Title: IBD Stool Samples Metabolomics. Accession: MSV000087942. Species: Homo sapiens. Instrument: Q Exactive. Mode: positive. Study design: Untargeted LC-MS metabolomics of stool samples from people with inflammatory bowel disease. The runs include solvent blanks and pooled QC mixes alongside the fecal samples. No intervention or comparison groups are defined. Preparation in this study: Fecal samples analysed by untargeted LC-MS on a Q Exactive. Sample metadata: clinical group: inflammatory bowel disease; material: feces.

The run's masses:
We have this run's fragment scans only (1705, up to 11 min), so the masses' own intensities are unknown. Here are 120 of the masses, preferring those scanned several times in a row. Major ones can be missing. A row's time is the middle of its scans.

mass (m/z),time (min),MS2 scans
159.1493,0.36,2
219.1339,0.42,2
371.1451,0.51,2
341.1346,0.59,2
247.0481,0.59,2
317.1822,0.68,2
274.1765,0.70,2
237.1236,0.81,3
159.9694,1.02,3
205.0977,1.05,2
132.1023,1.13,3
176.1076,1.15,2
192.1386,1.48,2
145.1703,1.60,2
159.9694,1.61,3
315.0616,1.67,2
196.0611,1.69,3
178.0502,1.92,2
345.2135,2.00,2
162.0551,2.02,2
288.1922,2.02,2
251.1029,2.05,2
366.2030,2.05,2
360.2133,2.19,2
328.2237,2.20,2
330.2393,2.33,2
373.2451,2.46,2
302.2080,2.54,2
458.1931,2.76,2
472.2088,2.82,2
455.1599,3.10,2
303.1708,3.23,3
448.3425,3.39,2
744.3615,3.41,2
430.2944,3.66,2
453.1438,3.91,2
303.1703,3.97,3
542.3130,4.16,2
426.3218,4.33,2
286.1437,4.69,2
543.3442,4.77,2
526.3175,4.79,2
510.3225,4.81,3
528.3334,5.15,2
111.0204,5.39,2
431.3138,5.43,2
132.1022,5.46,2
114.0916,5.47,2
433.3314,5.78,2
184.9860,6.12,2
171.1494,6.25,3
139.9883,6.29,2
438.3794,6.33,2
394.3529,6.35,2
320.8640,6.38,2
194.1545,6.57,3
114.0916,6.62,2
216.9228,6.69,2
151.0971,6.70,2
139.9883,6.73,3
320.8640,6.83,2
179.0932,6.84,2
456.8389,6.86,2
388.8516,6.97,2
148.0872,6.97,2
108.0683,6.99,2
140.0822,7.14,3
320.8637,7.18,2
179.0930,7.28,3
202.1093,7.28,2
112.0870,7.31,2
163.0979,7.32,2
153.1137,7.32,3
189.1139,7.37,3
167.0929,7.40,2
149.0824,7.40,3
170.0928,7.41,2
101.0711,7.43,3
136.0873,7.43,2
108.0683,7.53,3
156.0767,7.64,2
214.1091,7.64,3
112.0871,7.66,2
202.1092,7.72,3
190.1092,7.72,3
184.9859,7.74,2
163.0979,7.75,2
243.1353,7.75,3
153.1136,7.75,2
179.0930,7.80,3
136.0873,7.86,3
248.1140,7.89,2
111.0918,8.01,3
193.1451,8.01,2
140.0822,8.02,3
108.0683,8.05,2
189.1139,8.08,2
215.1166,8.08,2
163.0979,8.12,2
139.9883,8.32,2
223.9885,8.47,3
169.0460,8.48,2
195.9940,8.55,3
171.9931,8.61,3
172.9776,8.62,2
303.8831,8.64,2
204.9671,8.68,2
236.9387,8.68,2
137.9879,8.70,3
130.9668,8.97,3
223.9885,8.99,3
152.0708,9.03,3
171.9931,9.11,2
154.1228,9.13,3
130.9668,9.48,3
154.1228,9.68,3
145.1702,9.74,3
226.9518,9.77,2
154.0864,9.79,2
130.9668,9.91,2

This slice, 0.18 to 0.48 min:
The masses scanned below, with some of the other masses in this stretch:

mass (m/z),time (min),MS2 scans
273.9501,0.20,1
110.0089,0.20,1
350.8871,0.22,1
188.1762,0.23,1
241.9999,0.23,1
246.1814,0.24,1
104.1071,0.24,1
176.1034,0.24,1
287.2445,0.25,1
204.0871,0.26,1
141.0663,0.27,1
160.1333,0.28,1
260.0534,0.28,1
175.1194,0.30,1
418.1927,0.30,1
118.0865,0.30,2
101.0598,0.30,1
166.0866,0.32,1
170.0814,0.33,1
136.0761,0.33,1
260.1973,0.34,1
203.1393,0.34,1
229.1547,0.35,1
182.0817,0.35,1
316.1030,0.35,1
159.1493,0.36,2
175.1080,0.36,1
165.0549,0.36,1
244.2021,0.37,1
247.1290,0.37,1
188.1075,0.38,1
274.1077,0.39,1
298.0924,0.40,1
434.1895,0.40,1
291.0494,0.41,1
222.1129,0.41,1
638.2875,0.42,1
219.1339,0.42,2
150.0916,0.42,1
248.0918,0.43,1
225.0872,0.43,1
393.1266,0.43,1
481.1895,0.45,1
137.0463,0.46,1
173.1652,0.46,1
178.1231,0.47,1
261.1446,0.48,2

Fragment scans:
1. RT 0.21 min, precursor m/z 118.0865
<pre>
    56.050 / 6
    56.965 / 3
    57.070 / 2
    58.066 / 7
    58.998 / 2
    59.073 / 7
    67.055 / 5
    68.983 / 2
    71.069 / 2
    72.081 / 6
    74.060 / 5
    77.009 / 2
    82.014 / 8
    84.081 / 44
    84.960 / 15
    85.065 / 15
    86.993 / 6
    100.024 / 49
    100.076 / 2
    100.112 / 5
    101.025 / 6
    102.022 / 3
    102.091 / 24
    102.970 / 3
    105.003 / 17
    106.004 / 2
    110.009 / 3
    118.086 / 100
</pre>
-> The ion is C5H12NO2+.

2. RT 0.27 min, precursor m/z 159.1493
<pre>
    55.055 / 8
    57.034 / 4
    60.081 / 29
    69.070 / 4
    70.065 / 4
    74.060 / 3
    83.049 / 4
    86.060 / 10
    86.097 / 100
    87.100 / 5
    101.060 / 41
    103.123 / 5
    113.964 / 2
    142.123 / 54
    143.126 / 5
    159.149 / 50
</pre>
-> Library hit: C3:0 Cadaverine; C8H18N2O; [M+H]+; CCC(=O)NCCCCCN. A positional isomer or stereoisomer could give the same spectrum.
Fragment ions: 55.055 = C4H7+; 57.034 = C3H5O+; 60.081 = C3H10N+; 69.070 = C5H9+; 70.065 = C4H8N+; 74.060 = C3H8NO+; 83.049 = C5H7O+; 86.060 = C4H8NO+; 86.097 = C5H12N+; 103.123 = C5H15N2+; 142.123 = C8H16NO+; 159.149 = precursor

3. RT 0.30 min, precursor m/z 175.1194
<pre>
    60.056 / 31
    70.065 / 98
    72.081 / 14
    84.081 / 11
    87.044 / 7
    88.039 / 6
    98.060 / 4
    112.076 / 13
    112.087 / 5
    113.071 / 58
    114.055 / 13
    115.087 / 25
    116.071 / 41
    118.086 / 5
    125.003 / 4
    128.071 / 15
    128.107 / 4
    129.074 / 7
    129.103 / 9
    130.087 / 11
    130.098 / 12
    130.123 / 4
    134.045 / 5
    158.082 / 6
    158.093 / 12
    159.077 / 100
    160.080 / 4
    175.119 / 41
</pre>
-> [M+H]+ of C6H14N4O2, probably Arginine, NC(N)=NCCCC(N)C(=O)O. Likely class: Carboxylic acids and derivatives.
Fragment ions: 70.065 = C4H8N+; 72.081 = C4H10N+; 84.081 = C5H10N+; 87.044 = C4H7O2+; 88.039 = C3H6NO2+; 98.060 = C5H8NO+; 112.087 = C5H10N3+; 113.071 = C5H9N2O+; 114.055 = C5H8NO2+; 115.087 = C5H11N2O+; 116.071 = C5H10NO2+; 118.086 = C5H12NO2+; 130.098 = C5H12N3O+; 158.093 = C6H12N3O2+; 175.119 = precursor
Candidates for C6H14N4O2 [M+H]+, with the chance of each: 89% Arginine, NC(N)=NCCCC(N)C(=O)O; 11% something else

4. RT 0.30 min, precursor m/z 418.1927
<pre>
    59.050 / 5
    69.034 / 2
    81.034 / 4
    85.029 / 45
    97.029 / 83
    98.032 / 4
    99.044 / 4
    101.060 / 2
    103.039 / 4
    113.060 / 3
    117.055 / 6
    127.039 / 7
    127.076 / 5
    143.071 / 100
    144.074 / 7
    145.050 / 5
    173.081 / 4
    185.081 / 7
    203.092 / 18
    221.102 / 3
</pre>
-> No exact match. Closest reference: Palatinose, OCC1OC(OCC2OC(O)(CO)C(O)C2O)C(O)C(O)C1O ([M+NH4]+ 360.1500), shifted by +58.0419 (+C3H6O). 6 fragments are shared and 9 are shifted. Ion C15H32NO12+, neutral C15H28O12. Treat the relationship as a lead only.
Fragment ions: 69.034 = C4H5O+; 81.034 = C5H5O+; 85.029 = C4H5O2+; 97.029 = C5H5O2+; 99.044 = C5H7O2+; 103.039 = C4H7O3+; 113.060 = C6H9O2+; 127.039 = C6H7O3+; 127.076 = C7H11O2+; 143.071 = C7H11O3+; 145.050 = C6H9O4+; 173.081 = C8H13O4+; 185.081 = C9H13O4+; 203.092 = C9H15O5+; 221.102 = C9H17O6+

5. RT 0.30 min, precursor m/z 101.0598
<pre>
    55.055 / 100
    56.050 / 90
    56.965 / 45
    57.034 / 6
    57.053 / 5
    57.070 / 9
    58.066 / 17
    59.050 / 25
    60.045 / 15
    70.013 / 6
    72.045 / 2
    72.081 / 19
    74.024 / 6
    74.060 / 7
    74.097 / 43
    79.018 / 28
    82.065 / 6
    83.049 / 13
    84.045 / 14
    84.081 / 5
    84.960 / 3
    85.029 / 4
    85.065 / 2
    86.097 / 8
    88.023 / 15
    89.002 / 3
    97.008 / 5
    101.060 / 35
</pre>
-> Likely formula C5H8O2 ([M+H]+, ion C5H9O2+).

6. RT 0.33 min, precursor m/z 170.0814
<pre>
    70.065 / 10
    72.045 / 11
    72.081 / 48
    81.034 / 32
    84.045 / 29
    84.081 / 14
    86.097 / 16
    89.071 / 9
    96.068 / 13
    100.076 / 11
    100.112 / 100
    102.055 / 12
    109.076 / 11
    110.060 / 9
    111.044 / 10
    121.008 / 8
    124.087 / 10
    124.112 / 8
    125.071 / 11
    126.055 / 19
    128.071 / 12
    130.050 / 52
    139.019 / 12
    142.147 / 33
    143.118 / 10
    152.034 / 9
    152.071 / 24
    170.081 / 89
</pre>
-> The ion is C8H12NO3+.
Fragment ions: 70.065 = C4H8N+; 72.045 = C3H6NO+; 72.081 = C4H10N+; 81.034 = C5H5O+; 84.045 = C4H6NO+; 84.081 = C5H10N+; 86.097 = C5H12N+; 100.076 = C5H10NO+; 102.055 = C4H8NO2+; 110.060 = C6H8NO+; 111.044 = C6H7O2+; 126.055 = C6H8NO2+; 128.071 = C6H10NO2+; 130.050 = C5H8NO3+; 152.071 = C8H10NO2+; 170.081 = precursor

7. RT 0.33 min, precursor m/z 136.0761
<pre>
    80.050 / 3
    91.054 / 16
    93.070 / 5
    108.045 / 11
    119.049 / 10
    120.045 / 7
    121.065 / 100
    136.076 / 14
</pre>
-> The ion is C8H10NO+. Possibly formed in the source.

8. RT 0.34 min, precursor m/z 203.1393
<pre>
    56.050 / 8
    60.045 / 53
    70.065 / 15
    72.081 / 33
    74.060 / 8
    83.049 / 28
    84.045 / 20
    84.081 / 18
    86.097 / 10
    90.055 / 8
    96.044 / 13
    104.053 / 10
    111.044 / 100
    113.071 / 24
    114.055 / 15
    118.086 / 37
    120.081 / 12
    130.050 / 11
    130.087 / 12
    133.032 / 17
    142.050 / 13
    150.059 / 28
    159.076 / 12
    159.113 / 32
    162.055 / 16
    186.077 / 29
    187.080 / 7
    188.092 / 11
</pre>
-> Best ion formula, uncertain: C9H19N2O3+.
Fragment ions: 56.050 = C3H6N+; 60.045 = C2H6NO+; 70.065 = C4H8N+; 72.081 = C4H10N+; 74.060 = C3H8NO+; 83.049 = C5H7O+; 84.045 = C4H6NO+; 84.081 = C5H10N+; 86.097 = C5H12N+; 90.055 = C3H8NO2+; 96.044 = C5H6NO+; 111.044 = C6H7O2+; 113.071 = C5H9N2O+; 114.055 = C5H8NO2+; 118.086 = C5H12NO2+; 120.081 = C8H10N+; 130.050 = C5H8NO3+; 130.087 = C6H12NO2+; 159.076 = C6H11N2O3+; 159.113 = C7H15N2O2+

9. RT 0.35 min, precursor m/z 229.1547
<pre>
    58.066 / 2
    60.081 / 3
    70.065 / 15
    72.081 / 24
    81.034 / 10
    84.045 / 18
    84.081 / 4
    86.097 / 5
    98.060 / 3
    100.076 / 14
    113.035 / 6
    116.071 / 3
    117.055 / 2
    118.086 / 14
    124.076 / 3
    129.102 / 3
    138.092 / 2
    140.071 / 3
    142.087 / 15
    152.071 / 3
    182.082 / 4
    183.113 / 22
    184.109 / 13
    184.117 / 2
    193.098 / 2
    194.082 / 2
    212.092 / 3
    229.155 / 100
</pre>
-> [M]+ of C11H21N2O3; best candidate, uncertain: Tmap, CC(C(=O)N1CCCC1C(=O)[O-])[N+](C)(C)C. Likely class: Carboxylic acids and derivatives.
Fragment ions: 58.066 = C3H8N+; 60.081 = C3H10N+; 70.065 = C4H8N+; 72.081 = C4H10N+; 81.034 = C5H5O+; 84.045 = C4H6NO+; 84.081 = C5H10N+; 86.097 = C5H12N+; 98.060 = C5H8NO+; 100.076 = C5H10NO+; 113.035 = C4H5N2O2+; 116.071 = C5H10NO2+; 117.055 = C5H9O3+; 118.086 = C5H12NO2+; 124.076 = C7H10NO+; 129.102 = C6H13N2O+; 138.092 = C8H12NO+; 140.071 = C7H10NO2+; 142.087 = C7H12NO2+; 152.071 = C8H10NO2+; 183.113 = C9H15N2O2+; 229.155 = precursor
Candidates for C11H20N2O3 [M]+, with the chance of each: 66% Tmap, CC(C(=O)N1CCCC1C(=O)[O-])[N+](C)(C)C; 34% something else

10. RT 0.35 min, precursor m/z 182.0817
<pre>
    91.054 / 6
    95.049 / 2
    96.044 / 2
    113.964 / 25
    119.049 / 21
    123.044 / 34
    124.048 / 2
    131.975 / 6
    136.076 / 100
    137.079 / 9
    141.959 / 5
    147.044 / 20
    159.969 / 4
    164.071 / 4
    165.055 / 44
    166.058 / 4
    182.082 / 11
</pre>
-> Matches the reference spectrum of Tyrosine. Formula C9H11NO3, ion [M+H]+, structure NC(Cc1ccc(O)cc1)C(=O)O. (Carboxylic acids and derivatives).
Fragment ions: 91.054 = C7H7+; 95.049 = C6H7O+; 119.049 = C8H7O+; 123.044 = C7H7O2+; 136.076 = C8H10NO+; 147.044 = C9H7O2+; 165.055 = C9H9O3+; 182.082 = precursor

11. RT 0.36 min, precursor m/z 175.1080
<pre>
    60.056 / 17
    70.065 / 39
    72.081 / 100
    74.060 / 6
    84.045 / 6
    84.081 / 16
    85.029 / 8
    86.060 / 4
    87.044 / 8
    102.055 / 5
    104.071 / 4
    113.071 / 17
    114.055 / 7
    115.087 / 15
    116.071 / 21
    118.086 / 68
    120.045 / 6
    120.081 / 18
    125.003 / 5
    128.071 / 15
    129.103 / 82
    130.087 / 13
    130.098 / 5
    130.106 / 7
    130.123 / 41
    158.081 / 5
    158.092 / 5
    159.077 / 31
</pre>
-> C7H14N2O3, [M+H]+: Gly-Val or an isomer (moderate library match). CC(C)C(NC(=O)CN)C(=O)O. Belongs to Organic acids and derivatives / Carboxylic acids and derivatives.
Fragment ions: 70.065 = C4H8N+; 72.081 = C4H10N+; 84.045 = C4H6NO+; 84.081 = C5H10N+; 87.044 = C4H7O2+; 104.071 = C4H10NO2+; 113.071 = C5H9N2O+; 114.055 = C5H8NO2+; 115.087 = C5H11N2O+; 116.071 = C5H10NO2+; 118.086 = C5H12NO2+; 128.071 = C6H10NO2+; 129.103 = C6H13N2O+; 130.087 = C6H12NO2+; 159.077 = C6H11N2O3+

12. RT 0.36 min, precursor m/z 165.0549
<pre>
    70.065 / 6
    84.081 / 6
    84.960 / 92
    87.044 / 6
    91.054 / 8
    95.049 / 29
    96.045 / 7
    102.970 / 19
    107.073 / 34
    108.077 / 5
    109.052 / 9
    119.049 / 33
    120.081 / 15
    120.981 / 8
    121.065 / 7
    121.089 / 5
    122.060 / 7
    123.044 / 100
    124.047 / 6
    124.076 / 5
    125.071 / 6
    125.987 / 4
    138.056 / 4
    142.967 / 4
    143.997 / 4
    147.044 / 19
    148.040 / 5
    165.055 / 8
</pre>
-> Appears at about the same time as scan 10, and the two masses fit one molecule, C9H11NO3, as [M+H]+ there and [M+H-NH3]+ here. From this scan alone: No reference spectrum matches. No confident formula. Precursor loses H2O to 147.044, C2H2O to 123.044, CH2O2 to 119.049. Fragments with one fitting formula: 123.044 C7H7O2+, 121.065 C8H9O+, 96.045 C5H6NO+, 95.049 C6H7O+, 91.054 C7H7+, 87.044 C4H7O2+.

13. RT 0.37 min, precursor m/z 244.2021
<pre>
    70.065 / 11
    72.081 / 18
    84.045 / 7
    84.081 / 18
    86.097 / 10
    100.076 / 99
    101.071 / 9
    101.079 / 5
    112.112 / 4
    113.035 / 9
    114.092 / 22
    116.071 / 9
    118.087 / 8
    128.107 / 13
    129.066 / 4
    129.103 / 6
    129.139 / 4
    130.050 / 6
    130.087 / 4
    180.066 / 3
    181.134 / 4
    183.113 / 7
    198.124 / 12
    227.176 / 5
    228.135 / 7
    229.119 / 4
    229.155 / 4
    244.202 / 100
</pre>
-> Likely formula C12H25N3O2 ([M+H]+, ion C12H26N3O2+). Likely class: Carboxylic acids and derivatives.
Fragment ions: 70.065 = C4H8N+; 72.081 = C4H10N+; 84.045 = C4H6NO+; 84.081 = C5H10N+; 86.097 = C5H12N+; 100.076 = C5H10NO+; 101.071 = C4H9N2O+; 112.112 = C7H14N+; 113.035 = C4H5N2O2+; 114.092 = C6H12NO+; 116.071 = C5H10NO2+; 118.087 = C5H12NO2+; 128.107 = C7H14NO+; 129.103 = C6H13N2O+; 129.139 = C7H17N2+; 227.176 = C12H23N2O2+; 244.202 = precursor
Candidates for C12H25N3O2 [M+H]+, with the chance of each: 17% CCC(=O)NCCCCNCCCNC(C)=O (in silico); 4% CCC(=O)NCCCNCCCCNC(C)=O (in silico); 79% something else

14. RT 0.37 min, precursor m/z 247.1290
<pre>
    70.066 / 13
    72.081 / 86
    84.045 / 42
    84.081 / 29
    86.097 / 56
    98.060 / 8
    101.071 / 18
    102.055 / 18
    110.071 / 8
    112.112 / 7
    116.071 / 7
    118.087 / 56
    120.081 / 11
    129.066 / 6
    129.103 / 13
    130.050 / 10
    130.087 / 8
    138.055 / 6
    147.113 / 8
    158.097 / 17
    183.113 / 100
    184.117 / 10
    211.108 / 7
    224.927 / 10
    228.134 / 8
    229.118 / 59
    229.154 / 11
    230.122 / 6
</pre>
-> Likely formula C10H18N2O5 ([M+H]+, ion C10H19N2O5+). Likely class: Carboxylic acids and derivatives.
Fragment ions: 70.066 = C4H8N+; 72.081 = C4H10N+; 84.045 = C4H6NO+; 84.081 = C5H10N+; 86.097 = C5H12N+; 98.060 = C5H8NO+; 101.071 = C4H9N2O+; 102.055 = C4H8NO2+; 112.112 = C7H14N+; 116.071 = C5H10NO2+; 118.087 = C5H12NO2+; 120.081 = C8H10N+; 129.066 = C5H9N2O2+; 129.103 = C6H13N2O+; 130.050 = C5H8NO3+; 130.087 = C6H12NO2+; 138.055 = C7H8NO2+; 147.113 = C6H15N2O2+; 183.113 = C9H15N2O2+; 211.108 = C10H15N2O3+; 229.118 = C10H17N2O4+
Candidates for C10H18N2O5 [M+H]+, with the chance of each: 49% H-glu-val-oh, CC(C)C(NC(=O)C(N)CCC(=O)O)C(=O)O; 9% gamma-glutamylvaline, CC(C)C(NC(=O)CCC(N)C(=O)O)C(=O)O; 42% something else

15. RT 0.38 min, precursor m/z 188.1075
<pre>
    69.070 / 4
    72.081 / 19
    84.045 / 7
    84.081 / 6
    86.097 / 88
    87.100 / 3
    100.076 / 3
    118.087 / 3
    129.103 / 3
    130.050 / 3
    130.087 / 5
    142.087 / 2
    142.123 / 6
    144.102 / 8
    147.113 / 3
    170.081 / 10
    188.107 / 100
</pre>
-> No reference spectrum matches. Candidate ion formulas, none certain: C12H14NO+, score 0.52. Assuming C12H14NO+: assigned ions: 84.081 C5H10N+, 84.045 C4H6NO+, 72.081 C4H10N+, 69.070 C5H9+.

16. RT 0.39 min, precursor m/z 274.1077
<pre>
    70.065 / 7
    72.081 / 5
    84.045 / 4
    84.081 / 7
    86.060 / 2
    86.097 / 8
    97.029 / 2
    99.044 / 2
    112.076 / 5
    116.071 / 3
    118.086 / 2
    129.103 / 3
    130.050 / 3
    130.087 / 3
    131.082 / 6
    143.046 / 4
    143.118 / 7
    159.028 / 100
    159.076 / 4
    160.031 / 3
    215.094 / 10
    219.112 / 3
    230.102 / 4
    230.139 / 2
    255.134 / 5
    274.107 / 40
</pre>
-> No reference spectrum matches. No confident formula. Fragments with one fitting formula: 143.118 C7H15N2O+, 131.082 C5H11N2O2+, 86.097 C5H12N+, 84.081 C5H10N+, 72.081 C4H10N+, 70.065 C4H8N+.

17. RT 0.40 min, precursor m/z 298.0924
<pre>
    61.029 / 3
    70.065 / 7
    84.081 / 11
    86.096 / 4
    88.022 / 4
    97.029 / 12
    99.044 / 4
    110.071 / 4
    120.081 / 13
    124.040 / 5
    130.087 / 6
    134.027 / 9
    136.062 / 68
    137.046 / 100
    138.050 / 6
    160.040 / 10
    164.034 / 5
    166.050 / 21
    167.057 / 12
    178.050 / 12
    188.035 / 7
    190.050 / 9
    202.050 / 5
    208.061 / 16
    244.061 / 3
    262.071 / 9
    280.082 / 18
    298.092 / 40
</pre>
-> The ion is C13H16NO7+. A better scan would help confirm this.

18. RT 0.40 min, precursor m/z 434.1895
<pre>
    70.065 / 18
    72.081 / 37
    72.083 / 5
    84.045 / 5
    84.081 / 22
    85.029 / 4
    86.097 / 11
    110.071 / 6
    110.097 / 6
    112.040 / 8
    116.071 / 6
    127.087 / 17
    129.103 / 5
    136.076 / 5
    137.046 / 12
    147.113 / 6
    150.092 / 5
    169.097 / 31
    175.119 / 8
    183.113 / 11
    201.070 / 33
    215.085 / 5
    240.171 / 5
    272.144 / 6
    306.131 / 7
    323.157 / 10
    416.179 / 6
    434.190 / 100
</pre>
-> Likely formula C17H31N5O4S2 ([M+H]+, ion C17H32N5O4S2+). A better scan would help confirm this.
Fragment ions: 70.065 = C4H8N+; 72.081 = C4H10N+; 84.045 = C4H6NO+; 84.081 = C5H10N+; 85.029 = C4H5O2+; 86.097 = C5H12N+; 110.071 = C5H8N3+; 110.097 = C7H12N+; 112.040 = C5H6NO2+; 116.071 = C5H10NO2+; 127.087 = C6H11N2O+; 129.103 = C6H13N2O+; 136.076 = C8H10NO+; 147.113 = C6H15N2O2+; 150.092 = C9H12NO+; 169.097 = C8H13N2O2+; 175.119 = C6H15N4O2+; 183.113 = C9H15N2O2+; 240.171 = C12H22N3O2+; 272.144 = C12H22N3O2S+; 306.131 = C12H24N3O2S2+; 323.157 = C12H27N4O2S2+; 416.179 = C17H30N5O3S2+; 434.190 = precursor

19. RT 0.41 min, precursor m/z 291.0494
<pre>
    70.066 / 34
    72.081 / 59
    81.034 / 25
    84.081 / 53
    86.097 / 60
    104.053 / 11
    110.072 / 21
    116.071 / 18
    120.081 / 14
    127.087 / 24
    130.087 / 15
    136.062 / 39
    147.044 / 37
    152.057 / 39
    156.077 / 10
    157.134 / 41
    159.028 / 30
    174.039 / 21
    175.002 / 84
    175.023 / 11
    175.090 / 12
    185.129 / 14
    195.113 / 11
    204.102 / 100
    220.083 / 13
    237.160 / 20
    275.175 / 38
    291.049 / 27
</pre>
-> Best ion formula, uncertain: C10H12KN4O4+. A better scan would help confirm this.
Fragment ions: 70.066 = C4H8N+; 72.081 = C4H10N+; 81.034 = C5H5O+; 84.081 = C5H10N+; 110.072 = C5H8N3+; 116.071 = C5H10NO2+; 120.081 = C8H10N+; 127.087 = C6H11N2O+; 156.077 = C6H10N3O2+; 174.039 = C4H6N4O4+•; 291.049 = precursor

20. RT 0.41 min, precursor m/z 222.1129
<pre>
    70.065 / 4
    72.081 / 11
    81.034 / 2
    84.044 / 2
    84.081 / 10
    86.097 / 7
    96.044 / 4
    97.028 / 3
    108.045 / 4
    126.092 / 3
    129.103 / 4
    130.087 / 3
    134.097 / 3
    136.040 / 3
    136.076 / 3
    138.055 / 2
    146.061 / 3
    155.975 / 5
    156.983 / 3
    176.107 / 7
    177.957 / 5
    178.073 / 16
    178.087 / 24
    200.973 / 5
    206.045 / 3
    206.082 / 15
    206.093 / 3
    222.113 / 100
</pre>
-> Likely formula C12H15NO3 ([M+H]+, ion C12H16NO3+).
Fragment ions: 70.065 = C4H8N+; 72.081 = C4H10N+; 81.034 = C5H5O+; 84.044 = C4H6NO+; 84.081 = C5H10N+; 86.097 = C5H12N+; 96.044 = C5H6NO+; 97.028 = C5H5O2+; 108.045 = C6H6NO+; 126.092 = C7H12NO+; 130.087 = C6H12NO2+; 134.097 = C9H12N+; 136.040 = C7H6NO2+; 136.076 = C8H10NO+; 138.055 = C7H8NO2+; 146.061 = C9H8NO+; 176.107 = C11H14NO+; 178.087 = C10H12NO2+; 206.082 = C11H12NO3+; 222.113 = precursor

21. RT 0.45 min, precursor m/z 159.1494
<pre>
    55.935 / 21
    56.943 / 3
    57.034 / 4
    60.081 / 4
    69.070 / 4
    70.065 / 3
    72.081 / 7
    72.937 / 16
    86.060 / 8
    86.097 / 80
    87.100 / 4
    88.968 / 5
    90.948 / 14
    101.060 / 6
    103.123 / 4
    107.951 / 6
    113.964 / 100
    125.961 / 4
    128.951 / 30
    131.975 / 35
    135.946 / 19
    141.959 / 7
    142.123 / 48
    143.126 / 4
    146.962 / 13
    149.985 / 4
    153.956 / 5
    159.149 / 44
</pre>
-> [M+H]+ of C8H18N2O, probably C3:0 Cadaverine, CCC(=O)NCCCCCN. Much of the strong signal is not assigned to this ion.

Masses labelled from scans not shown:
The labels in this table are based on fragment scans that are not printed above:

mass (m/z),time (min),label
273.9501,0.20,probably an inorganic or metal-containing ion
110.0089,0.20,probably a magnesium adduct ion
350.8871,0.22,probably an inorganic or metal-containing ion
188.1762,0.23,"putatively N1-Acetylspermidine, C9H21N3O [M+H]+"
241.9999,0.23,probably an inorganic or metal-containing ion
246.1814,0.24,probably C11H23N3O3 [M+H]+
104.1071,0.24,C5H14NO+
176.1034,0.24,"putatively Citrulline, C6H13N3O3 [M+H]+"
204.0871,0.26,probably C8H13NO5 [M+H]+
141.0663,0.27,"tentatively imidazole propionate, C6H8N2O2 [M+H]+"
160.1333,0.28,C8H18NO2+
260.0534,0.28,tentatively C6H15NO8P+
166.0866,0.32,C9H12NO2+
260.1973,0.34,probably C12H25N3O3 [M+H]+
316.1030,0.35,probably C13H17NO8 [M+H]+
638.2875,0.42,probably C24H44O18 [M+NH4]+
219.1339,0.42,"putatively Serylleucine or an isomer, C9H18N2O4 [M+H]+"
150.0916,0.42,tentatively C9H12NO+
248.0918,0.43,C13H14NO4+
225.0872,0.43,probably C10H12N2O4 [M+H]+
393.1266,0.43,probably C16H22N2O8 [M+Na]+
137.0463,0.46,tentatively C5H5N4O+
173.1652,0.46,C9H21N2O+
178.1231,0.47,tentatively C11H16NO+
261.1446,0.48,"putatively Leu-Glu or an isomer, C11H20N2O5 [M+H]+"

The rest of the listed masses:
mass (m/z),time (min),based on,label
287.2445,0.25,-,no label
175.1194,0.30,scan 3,"likely Arginine, C6H14N4O2 [M+H]+"
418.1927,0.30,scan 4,probably C15H28O12 [M+NH4]+
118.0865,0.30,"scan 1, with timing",probably [M+NH4]+ of the molecule that gives 101.0598 (C5H8O2)
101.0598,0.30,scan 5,probably C5H8O2 [M+H]+
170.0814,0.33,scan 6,C8H12NO3+
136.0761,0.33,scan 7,probably C8H10NO+
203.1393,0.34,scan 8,tentatively C9H19N2O3+
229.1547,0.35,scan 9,"tentatively Tmap, C11H21N2O3 [M]+"
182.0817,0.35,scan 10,"putatively Tyrosine, C9H11NO3 [M+H]+"
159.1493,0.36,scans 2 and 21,"putatively C3:0 Cadaverine, C8H18N2O [M+H]+"
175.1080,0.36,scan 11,"tentatively Gly-Val or an isomer, C7H14N2O3 [M+H]+"
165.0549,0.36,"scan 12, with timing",probably [M+H-NH3]+ of the molecule that gives 182.0817 (putatively Tyrosine)
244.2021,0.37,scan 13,probably C12H25N3O2 [M+H]+
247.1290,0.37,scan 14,probably C10H18N2O5 [M+H]+
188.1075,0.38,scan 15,no label
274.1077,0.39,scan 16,no label
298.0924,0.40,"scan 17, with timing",probably [M+H-H2O]+ of the molecule that gives 316.1030 (C13H17NO8)
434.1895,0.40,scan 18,probably C17H31N5O4S2 [M+H]+
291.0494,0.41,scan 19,tentatively C10H12KN4O4+
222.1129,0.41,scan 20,probably C12H15NO3 [M+H]+
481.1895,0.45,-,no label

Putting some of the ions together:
- At 0.30 min, 2 masses probably come from one molecule, C5H8O2: 101.0598 [M+H]+ and 118.0865 [M+NH4]+.
- At 0.35 min, 2 masses probably come from one molecule, putatively Tyrosine (C9H11NO3): 182.0817 [M+H]+ and 165.0549 [M+H-NH3]+.
- At 0.35 min, 2 masses probably come from one molecule, C13H17NO8: 316.1030 [M+H]+ and 298.0924 [M+H-H2O]+.